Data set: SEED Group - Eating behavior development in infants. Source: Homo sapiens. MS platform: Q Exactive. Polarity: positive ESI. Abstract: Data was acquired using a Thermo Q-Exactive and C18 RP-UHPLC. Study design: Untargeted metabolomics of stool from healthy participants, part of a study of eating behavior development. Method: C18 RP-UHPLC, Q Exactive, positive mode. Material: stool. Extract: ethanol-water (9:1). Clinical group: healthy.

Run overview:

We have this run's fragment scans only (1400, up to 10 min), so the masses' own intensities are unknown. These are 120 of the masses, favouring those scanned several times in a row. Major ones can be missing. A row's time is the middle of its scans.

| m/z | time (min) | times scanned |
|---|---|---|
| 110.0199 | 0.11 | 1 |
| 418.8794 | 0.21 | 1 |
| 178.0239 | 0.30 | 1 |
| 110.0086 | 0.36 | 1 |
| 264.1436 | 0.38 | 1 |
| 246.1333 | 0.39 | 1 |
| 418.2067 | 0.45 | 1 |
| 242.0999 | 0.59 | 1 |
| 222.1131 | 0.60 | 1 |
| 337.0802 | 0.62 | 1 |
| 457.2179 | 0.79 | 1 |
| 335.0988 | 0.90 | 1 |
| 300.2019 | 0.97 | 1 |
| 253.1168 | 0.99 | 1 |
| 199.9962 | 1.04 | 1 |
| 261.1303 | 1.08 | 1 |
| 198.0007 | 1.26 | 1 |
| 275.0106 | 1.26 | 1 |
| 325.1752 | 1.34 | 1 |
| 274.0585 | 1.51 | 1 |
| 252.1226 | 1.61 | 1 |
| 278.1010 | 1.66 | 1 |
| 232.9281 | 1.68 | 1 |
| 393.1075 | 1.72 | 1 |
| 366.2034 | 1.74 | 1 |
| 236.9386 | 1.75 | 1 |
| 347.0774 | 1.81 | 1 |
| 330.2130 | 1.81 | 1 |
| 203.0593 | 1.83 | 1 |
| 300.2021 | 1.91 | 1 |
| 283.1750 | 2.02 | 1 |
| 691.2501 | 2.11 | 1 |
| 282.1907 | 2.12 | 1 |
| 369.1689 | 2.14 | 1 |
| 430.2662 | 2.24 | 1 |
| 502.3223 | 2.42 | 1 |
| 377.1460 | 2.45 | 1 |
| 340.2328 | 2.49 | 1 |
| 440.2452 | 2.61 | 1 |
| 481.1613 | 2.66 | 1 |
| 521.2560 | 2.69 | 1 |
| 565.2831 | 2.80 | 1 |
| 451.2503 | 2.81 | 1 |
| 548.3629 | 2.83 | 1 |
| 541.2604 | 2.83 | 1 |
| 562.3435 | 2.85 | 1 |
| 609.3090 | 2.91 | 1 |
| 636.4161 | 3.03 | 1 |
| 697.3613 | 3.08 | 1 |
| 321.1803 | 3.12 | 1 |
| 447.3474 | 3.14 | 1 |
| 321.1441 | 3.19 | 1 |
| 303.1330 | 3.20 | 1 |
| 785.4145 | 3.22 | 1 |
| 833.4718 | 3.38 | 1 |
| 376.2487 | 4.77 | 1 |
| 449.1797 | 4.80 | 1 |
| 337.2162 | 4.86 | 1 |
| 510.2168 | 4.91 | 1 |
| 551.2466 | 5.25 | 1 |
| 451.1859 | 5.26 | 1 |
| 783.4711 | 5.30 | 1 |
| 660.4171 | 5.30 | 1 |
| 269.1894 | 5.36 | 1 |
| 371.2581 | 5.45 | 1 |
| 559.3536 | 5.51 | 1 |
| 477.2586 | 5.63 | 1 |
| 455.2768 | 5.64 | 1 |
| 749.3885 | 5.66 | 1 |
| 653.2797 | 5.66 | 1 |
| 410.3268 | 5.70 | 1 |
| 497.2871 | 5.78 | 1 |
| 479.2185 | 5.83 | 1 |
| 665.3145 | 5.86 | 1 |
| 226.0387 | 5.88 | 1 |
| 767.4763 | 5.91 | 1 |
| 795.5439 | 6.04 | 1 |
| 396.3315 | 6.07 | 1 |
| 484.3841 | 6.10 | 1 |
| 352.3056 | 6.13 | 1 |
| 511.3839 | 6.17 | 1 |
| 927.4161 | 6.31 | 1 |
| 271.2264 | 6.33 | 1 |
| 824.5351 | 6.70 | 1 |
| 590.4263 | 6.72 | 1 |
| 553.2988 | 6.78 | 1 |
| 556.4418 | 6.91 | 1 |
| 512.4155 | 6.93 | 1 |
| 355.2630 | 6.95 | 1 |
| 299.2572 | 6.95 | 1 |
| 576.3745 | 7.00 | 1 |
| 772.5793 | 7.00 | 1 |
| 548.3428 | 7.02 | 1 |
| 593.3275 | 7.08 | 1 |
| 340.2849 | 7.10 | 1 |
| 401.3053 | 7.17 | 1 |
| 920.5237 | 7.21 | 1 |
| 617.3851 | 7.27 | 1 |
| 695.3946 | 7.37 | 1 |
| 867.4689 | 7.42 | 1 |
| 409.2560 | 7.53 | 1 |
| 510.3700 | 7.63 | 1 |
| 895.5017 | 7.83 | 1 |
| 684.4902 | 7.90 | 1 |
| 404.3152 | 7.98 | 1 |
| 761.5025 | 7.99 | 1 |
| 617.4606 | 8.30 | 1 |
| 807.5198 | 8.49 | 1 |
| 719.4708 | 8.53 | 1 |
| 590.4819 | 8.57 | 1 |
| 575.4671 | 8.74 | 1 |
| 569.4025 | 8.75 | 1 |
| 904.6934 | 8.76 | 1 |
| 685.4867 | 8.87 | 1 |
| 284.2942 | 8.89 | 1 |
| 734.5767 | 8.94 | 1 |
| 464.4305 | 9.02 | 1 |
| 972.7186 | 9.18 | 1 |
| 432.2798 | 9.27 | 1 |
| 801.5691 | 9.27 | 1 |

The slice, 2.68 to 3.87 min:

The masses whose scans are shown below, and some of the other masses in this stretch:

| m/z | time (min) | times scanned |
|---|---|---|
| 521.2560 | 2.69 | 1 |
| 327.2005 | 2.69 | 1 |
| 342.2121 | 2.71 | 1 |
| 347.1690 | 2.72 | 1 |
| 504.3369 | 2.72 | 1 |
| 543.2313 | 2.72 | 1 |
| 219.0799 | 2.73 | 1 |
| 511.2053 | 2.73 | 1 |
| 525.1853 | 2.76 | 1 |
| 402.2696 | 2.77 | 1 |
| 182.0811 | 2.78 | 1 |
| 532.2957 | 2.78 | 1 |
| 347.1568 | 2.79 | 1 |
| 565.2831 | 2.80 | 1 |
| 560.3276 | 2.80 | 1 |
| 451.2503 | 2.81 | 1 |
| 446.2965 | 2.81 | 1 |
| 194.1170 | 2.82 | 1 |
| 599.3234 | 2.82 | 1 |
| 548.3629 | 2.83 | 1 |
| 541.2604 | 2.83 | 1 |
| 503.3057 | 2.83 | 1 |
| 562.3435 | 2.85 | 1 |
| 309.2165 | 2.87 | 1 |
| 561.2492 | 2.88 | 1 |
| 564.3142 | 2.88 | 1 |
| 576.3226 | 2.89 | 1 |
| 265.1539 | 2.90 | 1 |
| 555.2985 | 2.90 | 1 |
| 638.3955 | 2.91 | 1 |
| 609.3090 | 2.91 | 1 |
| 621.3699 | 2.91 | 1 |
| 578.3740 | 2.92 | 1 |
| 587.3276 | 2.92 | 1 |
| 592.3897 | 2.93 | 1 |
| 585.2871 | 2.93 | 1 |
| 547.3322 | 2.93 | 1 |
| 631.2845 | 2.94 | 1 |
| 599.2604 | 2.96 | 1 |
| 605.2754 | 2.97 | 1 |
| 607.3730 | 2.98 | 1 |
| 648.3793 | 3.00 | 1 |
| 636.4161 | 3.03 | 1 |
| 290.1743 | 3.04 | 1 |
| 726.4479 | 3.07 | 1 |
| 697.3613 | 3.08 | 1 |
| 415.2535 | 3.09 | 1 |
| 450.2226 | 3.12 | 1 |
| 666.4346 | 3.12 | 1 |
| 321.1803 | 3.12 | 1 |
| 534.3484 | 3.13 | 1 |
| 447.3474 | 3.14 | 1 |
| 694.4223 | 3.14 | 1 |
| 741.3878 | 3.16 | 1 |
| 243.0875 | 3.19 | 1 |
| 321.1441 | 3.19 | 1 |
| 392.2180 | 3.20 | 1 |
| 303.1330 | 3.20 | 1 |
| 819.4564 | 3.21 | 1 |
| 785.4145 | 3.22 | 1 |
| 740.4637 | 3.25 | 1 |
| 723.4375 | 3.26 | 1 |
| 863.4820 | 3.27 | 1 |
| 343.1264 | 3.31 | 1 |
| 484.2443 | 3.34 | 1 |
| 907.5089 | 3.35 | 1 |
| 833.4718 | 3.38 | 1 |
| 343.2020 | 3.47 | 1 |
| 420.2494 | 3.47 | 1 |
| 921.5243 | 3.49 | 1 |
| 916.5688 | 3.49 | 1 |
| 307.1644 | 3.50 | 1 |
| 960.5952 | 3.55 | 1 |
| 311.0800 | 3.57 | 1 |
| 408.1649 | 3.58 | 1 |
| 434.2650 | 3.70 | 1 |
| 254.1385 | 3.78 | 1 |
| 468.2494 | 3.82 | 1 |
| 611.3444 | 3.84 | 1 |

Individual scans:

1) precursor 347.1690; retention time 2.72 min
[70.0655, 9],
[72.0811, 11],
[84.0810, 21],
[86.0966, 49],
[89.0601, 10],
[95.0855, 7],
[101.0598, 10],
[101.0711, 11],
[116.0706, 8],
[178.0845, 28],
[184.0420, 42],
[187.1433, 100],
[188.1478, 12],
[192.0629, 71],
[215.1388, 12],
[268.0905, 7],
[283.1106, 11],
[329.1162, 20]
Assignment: Small ions: 116.0706 C5H10NO2+, 101.0711 C4H9N2O+, 101.0598 C5H9O2+, 95.0855 C7H11+, 89.0601 C4H9O2+, 86.0966 C5H12N+, 84.0810 C5H10N+, 72.0811 C4H10N+, 70.0655 C4H8N+. Commonly read as 86.0966 (leucine or isoleucine immonium), 84.0810 (lysine or pipecolate immonium), though other structures fit.

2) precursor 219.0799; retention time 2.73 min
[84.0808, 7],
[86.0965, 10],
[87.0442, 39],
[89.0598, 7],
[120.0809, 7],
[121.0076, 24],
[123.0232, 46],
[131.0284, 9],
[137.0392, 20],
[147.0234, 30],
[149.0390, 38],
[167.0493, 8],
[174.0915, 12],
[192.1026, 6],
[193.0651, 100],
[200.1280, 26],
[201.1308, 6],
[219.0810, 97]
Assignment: Small ions: 89.0598 C4H9O2+, 87.0442 C4H7O2+, 86.0965 C5H12N+, 84.0808 C5H10N+.

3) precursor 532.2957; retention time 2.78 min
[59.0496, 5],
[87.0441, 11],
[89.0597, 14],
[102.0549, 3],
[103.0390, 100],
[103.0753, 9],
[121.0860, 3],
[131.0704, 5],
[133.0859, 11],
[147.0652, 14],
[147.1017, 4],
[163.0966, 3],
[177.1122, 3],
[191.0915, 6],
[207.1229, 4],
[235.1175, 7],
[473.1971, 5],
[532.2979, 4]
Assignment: C22H46NO13+; most likely C22H42O13 as [M+NH4]+. No structure assigned. Confidence 0.97.
Ranked candidates for C22H42O13 [M+NH4]+:
- COC(=O)CCOCCOCCOCCOCCOCCOCCOCCOCCOCC(=O)O 0.21
- O=CCOCCOCCOCCOCCOCCOCCOCCOCCOCCOCC(=O)O 0.18
- COC(=O)COCCOCCOCCOCCOCCOCCOCCOCCOCC(=O)OC 0.06
- CC(=O)OCCOCCOCCOCCOCCOCCOCCOCCOCCOCC(=O)O 0.06
- none of these 0.49
Annotated peaks:
- m/z 59.0496 C3H7O+
- m/z 87.0441 C4H7O2+
- m/z 89.0597 C4H9O2+
- m/z 103.0390 C4H7O3+
- m/z 103.0753 C5H11O2+
- m/z 131.0704 C6H11O3+
- m/z 147.0652 C6H11O4+
- m/z 191.0915 C8H15O5+
- m/z 235.1175 C10H19O6+
- m/z 532.2979 C22H46NO13+ (precursor)

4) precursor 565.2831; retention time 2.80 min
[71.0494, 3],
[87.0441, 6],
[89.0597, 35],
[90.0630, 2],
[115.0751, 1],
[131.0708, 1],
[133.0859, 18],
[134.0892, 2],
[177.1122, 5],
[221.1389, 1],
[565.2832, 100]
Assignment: C24H46NaO13+; most likely C24H46O13 as [M+Na]+. No structure assigned. Another ion of the same compound would help confirm this. Confidence 0.77.
Annotated peaks:
- m/z 71.0494 C4H7O+
- m/z 87.0441 C4H7O2+
- m/z 89.0597 C4H9O2+
- m/z 131.0708 C6H11O3+
- m/z 177.1122 C8H17O4+
- m/z 565.2832 C24H46NaO13+ (precursor)

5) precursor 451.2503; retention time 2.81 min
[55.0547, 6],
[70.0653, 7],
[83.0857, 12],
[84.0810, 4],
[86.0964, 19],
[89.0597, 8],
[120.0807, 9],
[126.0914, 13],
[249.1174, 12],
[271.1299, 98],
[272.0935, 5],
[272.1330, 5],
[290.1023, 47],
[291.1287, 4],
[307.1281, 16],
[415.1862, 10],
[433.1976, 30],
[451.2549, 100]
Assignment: Small ions: 126.0914 C7H12NO+, 120.0807 C8H10N+, 89.0597 C4H9O2+, 86.0964 C5H12N+, 83.0857 C6H11+, 70.0653 C4H8N+, 55.0547 C4H7+. Commonly read as 86.0964 (leucine or isoleucine immonium), though other structures fit.

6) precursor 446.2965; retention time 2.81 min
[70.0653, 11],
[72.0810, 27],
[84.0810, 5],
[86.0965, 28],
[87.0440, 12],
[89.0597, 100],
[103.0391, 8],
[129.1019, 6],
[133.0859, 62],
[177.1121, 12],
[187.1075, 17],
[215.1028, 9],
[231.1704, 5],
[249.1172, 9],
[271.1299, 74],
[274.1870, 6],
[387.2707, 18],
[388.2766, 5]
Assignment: C20H40N5O6+; most likely C20H36N4O6 as [M+NH4]+. No structure assigned. Confidence 0.76.
Annotated peaks:
- m/z 70.0653 C4H8N+
- m/z 72.0810 C4H10N+
- m/z 84.0810 C5H10N+
- m/z 86.0965 C5H12N+
- m/z 87.0440 C4H7O2+
- m/z 89.0597 C4H9O2+
- m/z 103.0391 C4H7O3+
- m/z 129.1019 C6H13N2O+
- m/z 177.1121 C8H17O4+
- m/z 187.1075 C8H15N2O3+
- m/z 215.1028 C9H15N2O4+
- m/z 231.1704 C11H23N2O3+
- m/z 271.1299 C12H19N2O5+
- m/z 274.1870 C11H24N5O3+

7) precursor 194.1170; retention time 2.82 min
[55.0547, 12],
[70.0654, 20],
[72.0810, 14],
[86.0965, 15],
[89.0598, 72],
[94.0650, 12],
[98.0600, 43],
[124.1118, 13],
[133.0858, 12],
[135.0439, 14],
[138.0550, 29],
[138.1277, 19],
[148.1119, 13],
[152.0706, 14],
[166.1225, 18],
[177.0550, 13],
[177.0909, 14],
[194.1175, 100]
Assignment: Ion formula probably C11H16NO2+. Confidence 0.88.
Annotated peaks:
- m/z 55.0547 C4H7+
- m/z 70.0654 C4H8N+
- m/z 72.0810 C4H10N+
- m/z 86.0965 C5H12N+
- m/z 94.0650 C6H8N+
- m/z 98.0600 C5H8NO+
- m/z 124.1118 C8H14N+
- m/z 135.0439 C8H7O2+
- m/z 138.0550 C7H8NO2+
- m/z 138.1277 C9H16N+
- m/z 148.1119 C10H14N+
- m/z 152.0706 C8H10NO2+
- m/z 166.1225 C10H16NO+
- m/z 177.0909 C11H13O2+
- m/z 194.1175 C11H16NO2+ (precursor)

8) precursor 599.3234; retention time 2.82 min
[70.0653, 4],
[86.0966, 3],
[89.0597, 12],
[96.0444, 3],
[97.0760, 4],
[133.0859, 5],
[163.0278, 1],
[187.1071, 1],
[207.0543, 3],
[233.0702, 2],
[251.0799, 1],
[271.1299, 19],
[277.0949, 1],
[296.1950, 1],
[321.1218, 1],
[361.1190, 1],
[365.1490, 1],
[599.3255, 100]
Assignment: Small ions: 97.0760 C5H9N2+, 96.0444 C5H6NO+, 89.0597 C4H9O2+, 86.0966 C5H12N+, 70.0653 C4H8N+. Commonly read as 89.0597 (polyethylene glycol unit), 86.0966 (leucine or isoleucine immonium), 70.0653 (proline immonium), though other structures fit.

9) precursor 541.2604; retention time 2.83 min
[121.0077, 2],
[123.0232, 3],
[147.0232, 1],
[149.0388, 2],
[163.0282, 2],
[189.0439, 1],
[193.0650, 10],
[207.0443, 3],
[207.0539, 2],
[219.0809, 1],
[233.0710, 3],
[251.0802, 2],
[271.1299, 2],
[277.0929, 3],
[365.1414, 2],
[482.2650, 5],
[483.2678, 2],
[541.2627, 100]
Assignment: Ion formula probably C22H46KO12+. Another ion of the same compound would help confirm this. Confidence 0.54.
Annotated peaks:
- m/z 193.0650 C14H9O+
- m/z 219.0809 C16H11O+
- m/z 271.1299 C12H24KO4+
- m/z 277.0929 C11H17O8+
- m/z 541.2627 C22H46KO12+ (precursor)

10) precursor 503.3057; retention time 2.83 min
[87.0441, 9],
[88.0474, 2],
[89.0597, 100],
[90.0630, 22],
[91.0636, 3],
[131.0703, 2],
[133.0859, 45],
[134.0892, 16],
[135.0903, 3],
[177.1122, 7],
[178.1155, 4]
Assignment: Putatively undecaethylene glycol (C22H46O12, [M+H]+): OCCOCCOCCOCCOCCOCCOCCOCCOCCOCCOCCO.
Annotated peaks:
- m/z 87.0441 C4H7O2+
- m/z 89.0597 C4H9O2+ (*CCOCCO)
- m/z 131.0703 C6H11O3+
- m/z 177.1122 C8H17O4+ (*CCOCCOCCOCCO)

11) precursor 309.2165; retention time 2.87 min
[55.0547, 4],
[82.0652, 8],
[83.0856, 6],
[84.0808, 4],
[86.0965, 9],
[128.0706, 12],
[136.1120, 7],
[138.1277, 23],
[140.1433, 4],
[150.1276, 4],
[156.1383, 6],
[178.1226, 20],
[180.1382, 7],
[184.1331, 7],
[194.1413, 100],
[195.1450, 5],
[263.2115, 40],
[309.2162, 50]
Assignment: Best formula C17H28N2O3 as [M+H]+; not identified further.
Annotated peaks:
- m/z 55.0547 C4H7+
- m/z 82.0652 C5H8N+
- m/z 83.0856 C6H11+
- m/z 84.0808 C5H10N+
- m/z 86.0965 C5H12N+
- m/z 128.0706 C6H10NO2+
- m/z 136.1120 C9H14N+
- m/z 138.1277 C9H16N+
- m/z 140.1433 C9H18N+
- m/z 156.1383 C9H18NO+
- m/z 178.1226 C11H16NO+
- m/z 180.1382 C11H18NO+
- m/z 184.1331 C10H18NO2+
- m/z 194.1413 C11H18N2O+•
- m/z 263.2115 C16H27N2O+
- m/z 309.2162 C17H29N2O3+ (precursor)

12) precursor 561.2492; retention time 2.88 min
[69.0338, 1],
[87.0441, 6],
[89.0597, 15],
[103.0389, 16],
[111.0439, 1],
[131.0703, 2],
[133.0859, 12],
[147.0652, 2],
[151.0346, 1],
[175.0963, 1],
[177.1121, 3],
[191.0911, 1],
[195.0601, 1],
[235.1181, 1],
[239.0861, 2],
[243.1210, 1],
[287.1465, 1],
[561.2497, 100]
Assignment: Small ions: 131.0703 C6H11O3+, 103.0389 C4H7O3+, 89.0597 C4H9O2+, 87.0441 C4H7O2+, 69.0338 C4H5O+. Commonly read as 89.0597 (polyethylene glycol unit), though other structures fit.

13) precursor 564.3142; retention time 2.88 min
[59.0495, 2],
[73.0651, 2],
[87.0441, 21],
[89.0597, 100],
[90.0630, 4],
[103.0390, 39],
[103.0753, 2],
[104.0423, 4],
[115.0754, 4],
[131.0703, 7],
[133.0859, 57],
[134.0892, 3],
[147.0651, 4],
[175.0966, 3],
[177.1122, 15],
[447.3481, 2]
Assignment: Small ions: 131.0703 C6H11O3+, 103.0390 C4H7O3+, 89.0597 C4H9O2+, 87.0441 C4H7O2+. Commonly read as 89.0597 (polyethylene glycol unit), though other structures fit. Tentative formulas, best first: C23H51NO12P+ 0.17.

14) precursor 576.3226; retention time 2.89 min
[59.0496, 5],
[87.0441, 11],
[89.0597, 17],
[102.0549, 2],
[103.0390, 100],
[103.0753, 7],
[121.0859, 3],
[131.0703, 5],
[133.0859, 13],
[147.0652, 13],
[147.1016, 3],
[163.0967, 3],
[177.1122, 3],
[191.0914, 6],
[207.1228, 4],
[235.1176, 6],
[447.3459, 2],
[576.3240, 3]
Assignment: [M+NH4]+ of C24H46O14; a weak lead is COC(=O)CCOCCOCCOCCOCCOCCOCCOCCOCCOCCOCC(=O)O or something close to it. Confidence 0.50.
Ranked candidates for C24H46O14 [M+NH4]+:
- COC(=O)CCOCCOCCOCCOCCOCCOCCOCCOCCOCCOCC(=O)O 0.27
- O=CCOCCOCCOCCOCCOCCOCCOCCOCCOCCOCCOCC(=O)O 0.14
- CC(=O)OCCOCCOCCOCCOCCOCCOCCOCCOCCOCCOCC(=O)O 0.14
- COC(=O)COCCOCCOCCOCCOCCOCCOCCOCCOCCOCC(=O)OC 0.04
- none of these 0.41
Annotated peaks:
- m/z 59.0496 C3H7O+
- m/z 87.0441 C4H7O2+
- m/z 89.0597 C4H9O2+
- m/z 103.0390 C4H7O3+
- m/z 103.0753 C5H11O2+
- m/z 131.0703 C6H11O3+
- m/z 147.0652 C6H11O4+
- m/z 191.0914 C8H15O5+
- m/z 235.1176 C10H19O6+
- m/z 576.3240 C24H50NO14+ (precursor)

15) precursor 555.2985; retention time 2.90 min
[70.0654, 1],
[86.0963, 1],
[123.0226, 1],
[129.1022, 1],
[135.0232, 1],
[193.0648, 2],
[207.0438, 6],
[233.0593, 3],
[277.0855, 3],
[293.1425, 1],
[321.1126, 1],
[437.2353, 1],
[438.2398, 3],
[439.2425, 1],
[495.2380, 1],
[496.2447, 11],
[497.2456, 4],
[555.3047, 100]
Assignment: Small ions: 129.1022 C6H13N2O+, 86.0963 C5H12N+, 70.0654 C4H8N+.

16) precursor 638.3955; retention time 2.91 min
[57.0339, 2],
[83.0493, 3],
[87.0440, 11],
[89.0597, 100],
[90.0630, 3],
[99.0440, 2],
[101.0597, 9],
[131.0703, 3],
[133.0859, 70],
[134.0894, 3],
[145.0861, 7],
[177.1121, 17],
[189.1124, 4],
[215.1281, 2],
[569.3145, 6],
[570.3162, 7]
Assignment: C27H60NO15+; most likely C27H56O15 as [M+NH4]+. No structure assigned. Confidence 0.95.
Ranked candidates for C27H56O15 [M+NH4]+:
- OCCOCCOCCOCCOCCOCCOCCOCCOCCOCCOCCOCOCCOCCO 0.11
- OCCOCCOCCOCCOCCOCCOCC(O)COCCOCCOCCOCCOCCOCCO (in silico) 0.10
- none of these 0.79
Annotated peaks:
- m/z 87.0440 C4H7O2+
- m/z 89.0597 C4H9O2+
- m/z 101.0597 C5H9O2+
- m/z 145.0861 C7H13O3+
- m/z 177.1121 C8H17O4+

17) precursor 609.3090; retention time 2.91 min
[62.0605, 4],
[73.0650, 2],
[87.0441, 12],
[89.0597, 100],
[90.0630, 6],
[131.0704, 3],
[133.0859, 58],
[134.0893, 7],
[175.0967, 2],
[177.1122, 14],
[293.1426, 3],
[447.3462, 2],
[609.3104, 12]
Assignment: C26H50NaO14+; most likely C26H50O14 as [M+Na]+. No structure assigned. Another ion of the same compound would help confirm this. Confidence 0.79.
Annotated peaks:
- m/z 87.0441 C4H7O2+
- m/z 89.0597 C4H9O2+
- m/z 177.1122 C8H17O4+
- m/z 609.3104 C26H50NaO14+ (precursor)

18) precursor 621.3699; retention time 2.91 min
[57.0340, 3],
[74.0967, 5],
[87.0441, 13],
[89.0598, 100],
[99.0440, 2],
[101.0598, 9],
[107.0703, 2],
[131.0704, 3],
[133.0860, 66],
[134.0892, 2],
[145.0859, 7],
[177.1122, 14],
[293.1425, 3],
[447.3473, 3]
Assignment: Comes out with scan 16, and the two masses fit one molecule, C27H56O15, as [M+NH4]+ there and [M+H]+ here. That would make the ion C27H57O15+.
Annotated peaks:
- m/z 87.0441 C4H7O2+
- m/z 89.0598 C4H9O2+
- m/z 101.0598 C5H9O2+
- m/z 145.0859 C7H13O3+
- m/z 177.1122 C8H17O4+

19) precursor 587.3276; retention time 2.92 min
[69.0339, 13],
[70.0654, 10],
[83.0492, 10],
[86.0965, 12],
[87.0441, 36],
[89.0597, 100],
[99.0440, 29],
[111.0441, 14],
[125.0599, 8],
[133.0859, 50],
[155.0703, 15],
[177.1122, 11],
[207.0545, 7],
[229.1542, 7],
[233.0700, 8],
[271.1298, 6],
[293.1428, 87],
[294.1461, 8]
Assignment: Appears at about the same time as scan 17, and together they fit one molecule, C26H50O14, as [M+Na]+ there and [M+H]+ here. From this scan alone: Small ions: 155.0703 C8H11O3+, 125.0599 C7H9O2+, 111.0441 C6H7O2+, 99.0440 C5H7O2+, 89.0597 C4H9O2+, 87.0441 C4H7O2+, 86.0965 C5H12N+, 83.0492 C5H7O+, 70.0654 C4H8N+, 69.0339 C4H5O+. Commonly read as 89.0597 (polyethylene glycol unit), though other structures fit.

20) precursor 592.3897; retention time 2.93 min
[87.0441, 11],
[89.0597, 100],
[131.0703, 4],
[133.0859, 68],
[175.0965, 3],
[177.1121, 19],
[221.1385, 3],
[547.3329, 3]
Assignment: C26H58NO13+; most likely C26H54O13 as [M+NH4]+. No structure assigned. Confidence 0.77.
Ranked candidates for C26H54O13 [M+NH4]+:
- CCOCCOCCOCCOCCOCCOCCOCCOCCOCCOCCOCCOCCO 0.43
- OCCOCCOCCOCCOCCOCCCCOCCOCCOCCOCCOCCOCCO 0.05
- none of these 0.52
Annotated peaks:
- m/z 87.0441 C4H7O2+
- m/z 89.0597 C4H9O2+
- m/z 131.0703 C6H11O3+
- m/z 177.1121 C8H17O4+

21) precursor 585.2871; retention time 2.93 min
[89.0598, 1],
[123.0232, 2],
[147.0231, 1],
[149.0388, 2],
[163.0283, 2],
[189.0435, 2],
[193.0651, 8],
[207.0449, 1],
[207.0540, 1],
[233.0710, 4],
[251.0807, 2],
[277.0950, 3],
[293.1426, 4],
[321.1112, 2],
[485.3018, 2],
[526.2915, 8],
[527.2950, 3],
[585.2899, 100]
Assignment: Ion formula C24H50KO13+; adduct and structure open. Another ion of the same compound would help confirm this.

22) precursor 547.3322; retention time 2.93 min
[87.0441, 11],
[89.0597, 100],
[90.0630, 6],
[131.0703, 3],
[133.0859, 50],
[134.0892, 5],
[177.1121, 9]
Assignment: Likely dodecaethylene glycol, OCCOCCOCCOCCOCCOCCOCCOCCOCCOCCOCCOCCO (C24H50O13, [M+H]+). Confidence 0.84.
Ranked candidates for C24H50O13 [M+H]+:
- dodecaethylene glycol, OCCOCCOCCOCCOCCOCCOCCOCCOCCOCCOCCOCCO 0.84
- none of these 0.16
Annotated peaks:
- m/z 87.0441 C4H7O2+
- m/z 89.0597 C4H9O2+ (*CCOCCO)
- m/z 177.1121 C8H17O4+ (*CCOCCOCCOCCO)

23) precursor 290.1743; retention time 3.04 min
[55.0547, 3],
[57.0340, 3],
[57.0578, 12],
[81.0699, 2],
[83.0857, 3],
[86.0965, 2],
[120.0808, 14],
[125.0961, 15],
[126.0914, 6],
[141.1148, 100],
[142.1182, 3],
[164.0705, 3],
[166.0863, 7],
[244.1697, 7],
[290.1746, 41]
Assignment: Ion formula probably C17H24NO3+. Confidence 0.51.
Annotated peaks:
- m/z 120.0808 C8H10N+
- m/z 125.0961 C8H13O+
- m/z 126.0914 C7H12NO+
- m/z 166.0863 C9H12NO2+
- m/z 244.1697 C16H22NO+
- m/z 290.1746 C17H24NO3+ (precursor)

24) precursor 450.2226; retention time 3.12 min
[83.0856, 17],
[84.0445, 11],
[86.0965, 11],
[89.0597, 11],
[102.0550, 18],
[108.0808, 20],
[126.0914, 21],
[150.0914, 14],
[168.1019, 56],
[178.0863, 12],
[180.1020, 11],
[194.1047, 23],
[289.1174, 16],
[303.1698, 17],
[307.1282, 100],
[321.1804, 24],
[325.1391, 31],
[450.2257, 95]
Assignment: Ion formula probably C22H32N3O7+. This scan alone may not settle the call. Confidence 0.70.
Annotated peaks:
- m/z 83.0856 C6H11+
- m/z 84.0445 C4H6NO+
- m/z 86.0965 C5H12N+
- m/z 89.0597 C4H9O2+
- m/z 102.0550 C4H8NO2+
- m/z 108.0808 C7H10N+
- m/z 126.0914 C7H12NO+
- m/z 150.0914 C9H12NO+
- m/z 168.1019 C9H14NO2+
- m/z 178.0863 C10H12NO2+
- m/z 180.1020 C10H14NO2+
- m/z 194.1047 C10H14N2O2+•
- m/z 289.1174 C15H17N2O4+
- m/z 303.1698 C17H23N2O3+
- m/z 307.1282 C15H19N2O5+
- m/z 321.1804 C17H25N2O4+
- m/z 325.1391 C15H21N2O6+
- m/z 450.2257 C22H32N3O7+ (precursor)

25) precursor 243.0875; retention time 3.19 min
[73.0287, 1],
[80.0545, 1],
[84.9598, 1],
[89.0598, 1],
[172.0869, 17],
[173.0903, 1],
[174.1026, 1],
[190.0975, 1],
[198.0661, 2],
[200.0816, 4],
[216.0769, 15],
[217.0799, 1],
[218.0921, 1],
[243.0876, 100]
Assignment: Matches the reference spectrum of lumichrome. Formula C12H10N4O2, ion [M+H]+, structure Cc1cc2nc3[nH]c(=O)[nH]c(=O)c3nc2cc1C.
Annotated peaks:
- m/z 172.0869 C10H10N3+
- m/z 198.0661 C11H8N3O+
- m/z 200.0816 C11H10N3O+
- m/z 216.0769 C11H10N3O2+
- m/z 243.0876 C12H11N4O2+ (precursor)

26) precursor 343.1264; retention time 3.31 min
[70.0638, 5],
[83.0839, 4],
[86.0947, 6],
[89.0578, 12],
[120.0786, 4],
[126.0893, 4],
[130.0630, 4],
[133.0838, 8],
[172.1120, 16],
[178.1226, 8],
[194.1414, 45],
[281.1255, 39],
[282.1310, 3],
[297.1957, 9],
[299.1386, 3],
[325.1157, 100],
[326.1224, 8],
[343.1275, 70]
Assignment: Ion formula C16H20N2NaO5+; adduct and structure open. Another ion of the same compound would help confirm this. Confidence 0.92.
Annotated peaks:
- m/z 120.0786 C6H11NNa+
- m/z 130.0630 C7H9NNa+
- m/z 172.1120 C12H14N+
- m/z 178.1226 C11H16NO+
- m/z 194.1414 C11H18N2O+•
- m/z 281.1255 C15H18N2NaO2+
- m/z 325.1157 C16H18N2NaO4+
- m/z 343.1275 C16H20N2NaO5+ (precursor)

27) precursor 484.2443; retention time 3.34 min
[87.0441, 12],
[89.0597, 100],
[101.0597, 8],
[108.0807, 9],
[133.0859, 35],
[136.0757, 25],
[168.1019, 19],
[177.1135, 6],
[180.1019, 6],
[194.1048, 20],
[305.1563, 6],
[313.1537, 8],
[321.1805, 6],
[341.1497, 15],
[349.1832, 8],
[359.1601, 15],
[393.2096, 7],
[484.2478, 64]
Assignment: Small ions: 136.0757 C8H10NO+, 108.0807 C7H10N+, 101.0597 C5H9O2+, 89.0597 C4H9O2+, 87.0441 C4H7O2+. Commonly read as 136.0757 (tyrosine immonium), 89.0597 (polyethylene glycol unit), though other structures fit.

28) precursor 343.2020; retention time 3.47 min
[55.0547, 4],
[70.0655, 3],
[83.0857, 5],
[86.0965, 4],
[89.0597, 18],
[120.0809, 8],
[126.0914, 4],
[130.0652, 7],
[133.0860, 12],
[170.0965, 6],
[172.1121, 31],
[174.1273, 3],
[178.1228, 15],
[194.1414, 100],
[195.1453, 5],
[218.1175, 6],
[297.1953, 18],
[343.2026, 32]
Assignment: Ion formula C20H27N2O3+; adduct and structure open. Confidence 0.92.
Annotated peaks:
- m/z 83.0857 C6H11+
- m/z 86.0965 C5H12N+
- m/z 120.0809 C8H10N+
- m/z 130.0652 C9H8N+
- m/z 170.0965 C12H12N+
- m/z 172.1121 C12H14N+
- m/z 178.1228 C11H16NO+
- m/z 194.1414 C11H18N2O+•
- m/z 218.1175 C13H16NO2+
- m/z 297.1953 C19H25N2O+
- m/z 343.2026 C20H27N2O3+ (precursor)

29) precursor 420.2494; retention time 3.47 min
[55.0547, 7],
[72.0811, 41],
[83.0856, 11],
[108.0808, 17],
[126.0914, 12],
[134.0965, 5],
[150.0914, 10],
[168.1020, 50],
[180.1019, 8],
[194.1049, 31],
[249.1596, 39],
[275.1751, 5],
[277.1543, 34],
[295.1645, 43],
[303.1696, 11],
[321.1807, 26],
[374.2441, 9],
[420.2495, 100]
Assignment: Ion formula C22H34N3O5+; adduct and structure open. Confidence 0.98.
Annotated peaks:
- m/z 55.0547 C4H7+
- m/z 72.0811 C4H10N+
- m/z 83.0856 C6H11+
- m/z 108.0808 C7H10N+
- m/z 126.0914 C7H12NO+
- m/z 134.0965 C9H12N+
- m/z 150.0914 C9H12NO+
- m/z 168.1020 C9H14NO2+
- m/z 180.1019 C10H14NO2+
- m/z 194.1049 C10H14N2O2+•
- m/z 249.1596 C14H21N2O2+
- m/z 275.1751 C16H23N2O2+
- m/z 277.1543 C15H21N2O3+
- m/z 295.1645 C15H23N2O4+
- m/z 303.1696 C17H23N2O3+
- m/z 321.1807 C17H25N2O4+
- m/z 374.2441 C21H32N3O3+
- m/z 420.2495 C22H34N3O5+ (precursor)

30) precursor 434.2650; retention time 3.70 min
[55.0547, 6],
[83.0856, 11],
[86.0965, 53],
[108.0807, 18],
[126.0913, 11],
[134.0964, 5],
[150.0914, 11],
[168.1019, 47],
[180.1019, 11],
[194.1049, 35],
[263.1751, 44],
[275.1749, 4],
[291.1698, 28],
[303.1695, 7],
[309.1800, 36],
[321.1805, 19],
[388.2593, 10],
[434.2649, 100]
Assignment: Ion formula C23H36N3O5+; adduct and structure open. Confidence 0.98.
Annotated peaks:
- m/z 55.0547 C4H7+
- m/z 83.0856 C6H11+
- m/z 86.0965 C5H12N+
- m/z 108.0807 C7H10N+
- m/z 126.0913 C7H12NO+
- m/z 134.0964 C9H12N+
- m/z 150.0914 C9H12NO+
- m/z 168.1019 C9H14NO2+
- m/z 180.1019 C10H14NO2+
- m/z 194.1049 C10H14N2O2+•
- m/z 263.1751 C15H23N2O2+
- m/z 275.1749 C16H23N2O2+
- m/z 291.1698 C16H23N2O3+
- m/z 303.1695 C17H23N2O3+
- m/z 309.1800 C16H25N2O4+
- m/z 321.1805 C17H25N2O4+
- m/z 388.2593 C22H34N3O3+
- m/z 434.2649 C23H36N3O5+ (precursor)

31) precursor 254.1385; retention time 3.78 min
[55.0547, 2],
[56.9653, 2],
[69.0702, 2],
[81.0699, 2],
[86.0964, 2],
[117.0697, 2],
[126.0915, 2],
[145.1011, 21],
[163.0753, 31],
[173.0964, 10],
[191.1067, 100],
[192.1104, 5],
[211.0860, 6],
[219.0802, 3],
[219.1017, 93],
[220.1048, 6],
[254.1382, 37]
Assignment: Ion formula C13H20NO4+; adduct and structure open. Confidence 1.00.
Annotated peaks:
- m/z 145.1011 C11H13+
- m/z 163.0753 C10H11O2+
- m/z 173.0964 C12H13O+
- m/z 191.1067 C12H15O2+
- m/z 219.1017 C13H15O3+
- m/z 254.1382 C13H20NO4+ (precursor)

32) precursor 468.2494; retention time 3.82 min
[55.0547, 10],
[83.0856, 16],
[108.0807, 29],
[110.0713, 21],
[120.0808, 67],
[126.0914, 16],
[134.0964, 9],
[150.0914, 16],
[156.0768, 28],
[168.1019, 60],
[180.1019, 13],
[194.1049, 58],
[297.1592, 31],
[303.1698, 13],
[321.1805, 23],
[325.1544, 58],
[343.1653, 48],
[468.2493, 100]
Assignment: Ion formula probably C26H34N3O5+. Confidence 0.77.
Annotated peaks:
- m/z 55.0547 C4H7+
- m/z 83.0856 C6H11+
- m/z 108.0807 C7H10N+
- m/z 110.0713 C5H8N3+
- m/z 120.0808 C8H10N+
- m/z 126.0914 C7H12NO+
- m/z 134.0964 C9H12N+
- m/z 150.0914 C9H12NO+
- m/z 156.0768 C6H10N3O2+
- m/z 168.1019 C9H14NO2+
- m/z 180.1019 C10H14NO2+
- m/z 194.1049 C10H14N2O2+•
- m/z 297.1592 C18H21N2O2+
- m/z 303.1698 C17H23N2O3+
- m/z 321.1805 C17H25N2O4+
- m/z 325.1544 C19H21N2O3+
- m/z 343.1653 C19H23N2O4+
- m/z 468.2493 C26H34N3O5+ (precursor)

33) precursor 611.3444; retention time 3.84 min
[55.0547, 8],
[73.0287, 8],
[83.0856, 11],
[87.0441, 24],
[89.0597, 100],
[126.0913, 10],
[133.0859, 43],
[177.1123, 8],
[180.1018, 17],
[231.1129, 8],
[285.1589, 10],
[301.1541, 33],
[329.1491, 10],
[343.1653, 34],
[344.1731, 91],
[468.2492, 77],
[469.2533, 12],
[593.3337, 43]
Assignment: C33H47N4O7+; most likely C33H46N4O7 as [M+H]+. No structure assigned. Confidence 0.91.
Annotated peaks:
- m/z 55.0547 C4H7+
- m/z 73.0287 C3H5O2+
- m/z 83.0856 C6H11+
- m/z 87.0441 C4H7O2+
- m/z 126.0913 C7H12NO+
- m/z 180.1018 C10H14NO2+
- m/z 231.1129 C13H15N2O2+
- m/z 285.1589 C17H21N2O2+
- m/z 301.1541 C17H21N2O3+
- m/z 329.1491 C18H21N2O4+
- m/z 343.1653 C19H23N2O4+
- m/z 344.1731 C19H24N2O4+•
- m/z 468.2492 C26H34N3O5+
- m/z 593.3337 C33H45N4O6+

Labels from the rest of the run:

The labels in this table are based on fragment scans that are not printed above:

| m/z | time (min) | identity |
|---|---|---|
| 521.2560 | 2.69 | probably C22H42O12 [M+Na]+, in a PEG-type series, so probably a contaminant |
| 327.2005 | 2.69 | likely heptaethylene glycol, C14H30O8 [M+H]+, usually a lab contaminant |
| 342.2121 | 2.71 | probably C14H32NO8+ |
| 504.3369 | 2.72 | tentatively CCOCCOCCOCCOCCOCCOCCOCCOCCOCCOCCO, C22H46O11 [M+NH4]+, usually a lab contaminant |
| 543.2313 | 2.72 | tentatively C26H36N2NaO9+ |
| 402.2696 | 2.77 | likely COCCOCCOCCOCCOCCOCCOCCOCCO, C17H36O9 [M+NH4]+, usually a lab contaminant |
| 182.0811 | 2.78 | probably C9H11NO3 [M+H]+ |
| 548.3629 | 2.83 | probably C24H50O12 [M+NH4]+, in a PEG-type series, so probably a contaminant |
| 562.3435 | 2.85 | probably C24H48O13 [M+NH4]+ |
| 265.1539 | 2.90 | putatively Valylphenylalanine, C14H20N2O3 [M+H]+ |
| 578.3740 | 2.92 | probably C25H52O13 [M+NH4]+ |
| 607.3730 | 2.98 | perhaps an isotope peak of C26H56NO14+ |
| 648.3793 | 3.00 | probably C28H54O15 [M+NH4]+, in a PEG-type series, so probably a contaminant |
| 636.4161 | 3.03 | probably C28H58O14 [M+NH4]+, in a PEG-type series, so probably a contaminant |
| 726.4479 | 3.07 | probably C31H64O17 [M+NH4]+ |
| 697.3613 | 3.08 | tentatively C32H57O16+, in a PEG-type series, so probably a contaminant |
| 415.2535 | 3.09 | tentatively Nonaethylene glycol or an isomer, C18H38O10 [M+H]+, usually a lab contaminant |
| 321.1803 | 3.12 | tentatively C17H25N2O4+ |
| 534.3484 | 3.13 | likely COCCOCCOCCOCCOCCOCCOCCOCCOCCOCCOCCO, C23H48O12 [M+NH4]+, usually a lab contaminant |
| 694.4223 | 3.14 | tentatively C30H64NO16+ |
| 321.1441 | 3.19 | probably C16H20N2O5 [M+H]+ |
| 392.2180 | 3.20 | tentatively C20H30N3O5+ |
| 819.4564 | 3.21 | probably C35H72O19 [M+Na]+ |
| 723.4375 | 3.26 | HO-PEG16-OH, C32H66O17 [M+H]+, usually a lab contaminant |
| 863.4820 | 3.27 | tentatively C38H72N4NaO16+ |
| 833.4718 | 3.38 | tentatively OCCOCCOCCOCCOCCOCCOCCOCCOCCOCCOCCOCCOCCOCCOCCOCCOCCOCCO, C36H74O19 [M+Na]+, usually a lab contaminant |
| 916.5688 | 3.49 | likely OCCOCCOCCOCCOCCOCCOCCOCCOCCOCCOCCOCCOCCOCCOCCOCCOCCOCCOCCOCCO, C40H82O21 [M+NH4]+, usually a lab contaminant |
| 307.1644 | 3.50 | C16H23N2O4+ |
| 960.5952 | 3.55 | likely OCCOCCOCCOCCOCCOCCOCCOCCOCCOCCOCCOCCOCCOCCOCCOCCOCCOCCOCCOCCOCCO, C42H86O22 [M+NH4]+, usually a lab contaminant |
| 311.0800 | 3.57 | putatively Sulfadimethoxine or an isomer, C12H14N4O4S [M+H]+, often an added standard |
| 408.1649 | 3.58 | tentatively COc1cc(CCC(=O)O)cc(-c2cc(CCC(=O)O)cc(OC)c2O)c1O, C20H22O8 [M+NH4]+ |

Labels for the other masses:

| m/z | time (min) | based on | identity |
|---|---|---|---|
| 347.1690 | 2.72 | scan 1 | no label |
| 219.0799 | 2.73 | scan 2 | no label |
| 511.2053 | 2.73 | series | probably an ethoxylated polymer, in a series 44.026 Da apart in neutral mass |
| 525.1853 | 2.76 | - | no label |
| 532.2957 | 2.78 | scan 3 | probably C22H42O13 [M+NH4]+ |
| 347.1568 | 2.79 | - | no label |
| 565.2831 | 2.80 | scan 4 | probably C24H46O13 [M+Na]+, in a PEG-type series, so probably a contaminant |
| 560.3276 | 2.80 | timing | probably [M+NH4]+ of the molecule that gives 565.2831 (C24H46O13), in a PEG-type series, so probably a contaminant |
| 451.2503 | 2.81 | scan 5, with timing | probably [M+Na]+ of the molecule that gives 446.2965 (C20H36N4O6) |
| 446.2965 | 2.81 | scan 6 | probably C20H36N4O6 [M+NH4]+ |
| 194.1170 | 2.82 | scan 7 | tentatively C11H16NO2+ |
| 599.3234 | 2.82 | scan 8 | no label |
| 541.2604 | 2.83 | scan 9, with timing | probably [M+K]+ of the molecule that gives 503.3057 (putatively undecaethylene glycol), usually a lab contaminant |
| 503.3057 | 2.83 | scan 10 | putatively undecaethylene glycol, C22H46O12 [M+H]+, usually a lab contaminant |
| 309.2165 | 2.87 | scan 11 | probably C17H28N2O3 [M+H]+ |
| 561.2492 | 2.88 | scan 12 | no label |
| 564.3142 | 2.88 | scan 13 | no label |
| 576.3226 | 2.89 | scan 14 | tentatively COC(=O)CCOCCOCCOCCOCCOCCOCCOCCOCCOCCOCC(=O)O or an isomer, C24H46O14 [M+NH4]+, usually a lab contaminant |
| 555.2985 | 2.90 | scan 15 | no label |
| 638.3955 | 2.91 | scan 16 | probably C27H56O15 [M+NH4]+ |
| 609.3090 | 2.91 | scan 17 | probably C26H50O14 [M+Na]+, in a PEG-type series, so probably a contaminant |
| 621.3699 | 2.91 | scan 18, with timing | probably [M+H]+ of the molecule that gives 638.3955 (C27H56O15) |
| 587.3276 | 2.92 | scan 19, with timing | probably [M+H]+ of the molecule that gives 609.3090 (C26H50O14), in a PEG-type series, so probably a contaminant |
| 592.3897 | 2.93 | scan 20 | probably C26H54O13 [M+NH4]+, in a PEG-type series, so probably a contaminant |
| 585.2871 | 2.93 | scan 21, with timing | probably [M+K]+ of the molecule that gives 547.3322 (likely dodecaethylene glycol), usually a lab contaminant |
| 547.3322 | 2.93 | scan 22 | likely dodecaethylene glycol, C24H50O13 [M+H]+, usually a lab contaminant |
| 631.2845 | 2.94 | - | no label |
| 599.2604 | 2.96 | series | probably an ethoxylated polymer, in a series 44.026 Da apart in neutral mass |
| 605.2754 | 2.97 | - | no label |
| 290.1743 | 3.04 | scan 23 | tentatively C17H24NO3+ |
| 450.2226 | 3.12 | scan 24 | tentatively C22H32N3O7+ |
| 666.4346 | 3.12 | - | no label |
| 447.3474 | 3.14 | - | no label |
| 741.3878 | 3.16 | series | probably an ethoxylated polymer, in a series 44.026 Da apart in neutral mass |
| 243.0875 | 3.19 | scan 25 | putatively lumichrome, C12H10N4O2 [M+H]+ |
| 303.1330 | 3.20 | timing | probably [M+H-H2O]+ of the molecule that gives 321.1441 (C16H20N2O5) |
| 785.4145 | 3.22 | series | probably an ethoxylated polymer, in a series 44.026 Da apart in neutral mass |
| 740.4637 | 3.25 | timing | probably [M+NH4]+ of the molecule that gives 723.4375 (HO-PEG16-OH), usually a lab contaminant |
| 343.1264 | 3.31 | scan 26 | probably C16H20N2NaO5+ |
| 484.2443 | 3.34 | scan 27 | no label |
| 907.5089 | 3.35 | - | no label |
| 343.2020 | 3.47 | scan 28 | C20H27N2O3+ |
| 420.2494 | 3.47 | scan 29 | C22H34N3O5+ |
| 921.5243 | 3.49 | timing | probably [M+Na]+ of the molecule that gives 916.5688 (C40H82O21), usually a lab contaminant |
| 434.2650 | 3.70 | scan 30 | C23H36N3O5+ |
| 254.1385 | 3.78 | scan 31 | C13H20NO4+ |
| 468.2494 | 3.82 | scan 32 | tentatively C26H34N3O5+ |
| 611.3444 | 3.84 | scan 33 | probably C33H46N4O7 [M+H]+ |

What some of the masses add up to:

- At 2.80 min, 2 masses probably come from one molecule, C24H46O13, in a PEG-type series, so probably a contaminant: 565.2831 [M+Na]+ and 560.3276 [M+NH4]+.
- At 2.81 min, 2 masses probably come from one molecule, C20H36N4O6: 446.2965 [M+NH4]+ and 451.2503 [M+Na]+.
- At 2.83 min, 2 masses probably come from one molecule, putatively undecaethylene glycol (C22H46O12), usually a lab contaminant: 503.3057 [M+H]+ and 541.2604 [M+K]+.
- At 2.91 min, 2 masses probably come from one molecule, C27H56O15: 638.3955 [M+NH4]+ and 621.3699 [M+H]+.
- At 2.91 min, 2 masses probably come from one molecule, C26H50O14, in a PEG-type series, so probably a contaminant: 609.3090 [M+Na]+ and 587.3276 [M+H]+.
- At 2.93 min, 2 masses probably come from one molecule, likely dodecaethylene glycol (C24H50O13), usually a lab contaminant: 547.3322 [M+H]+ and 585.2871 [M+K]+.
- At 3.19 min, 2 masses probably come from one molecule, C16H20N2O5: 321.1441 [M+H]+ and 303.1330 [M+H-H2O]+.
- At 3.26 min, 2 masses probably come from one molecule, HO-PEG16-OH (C32H66O17), usually a lab contaminant: 723.4375 [M+H]+ and 740.4637 [M+NH4]+.
- At 3.49 min, 2 masses probably come from one molecule, likely OCCOCCOCCOCCOCCOCCOCCOCCOCCOCCOCCOCCOCCOCCOCCOCCOCCOCCOCCOCCO (C40H82O21), usually a lab contaminant: 916.5688 [M+NH4]+ and 921.5243 [M+Na]+.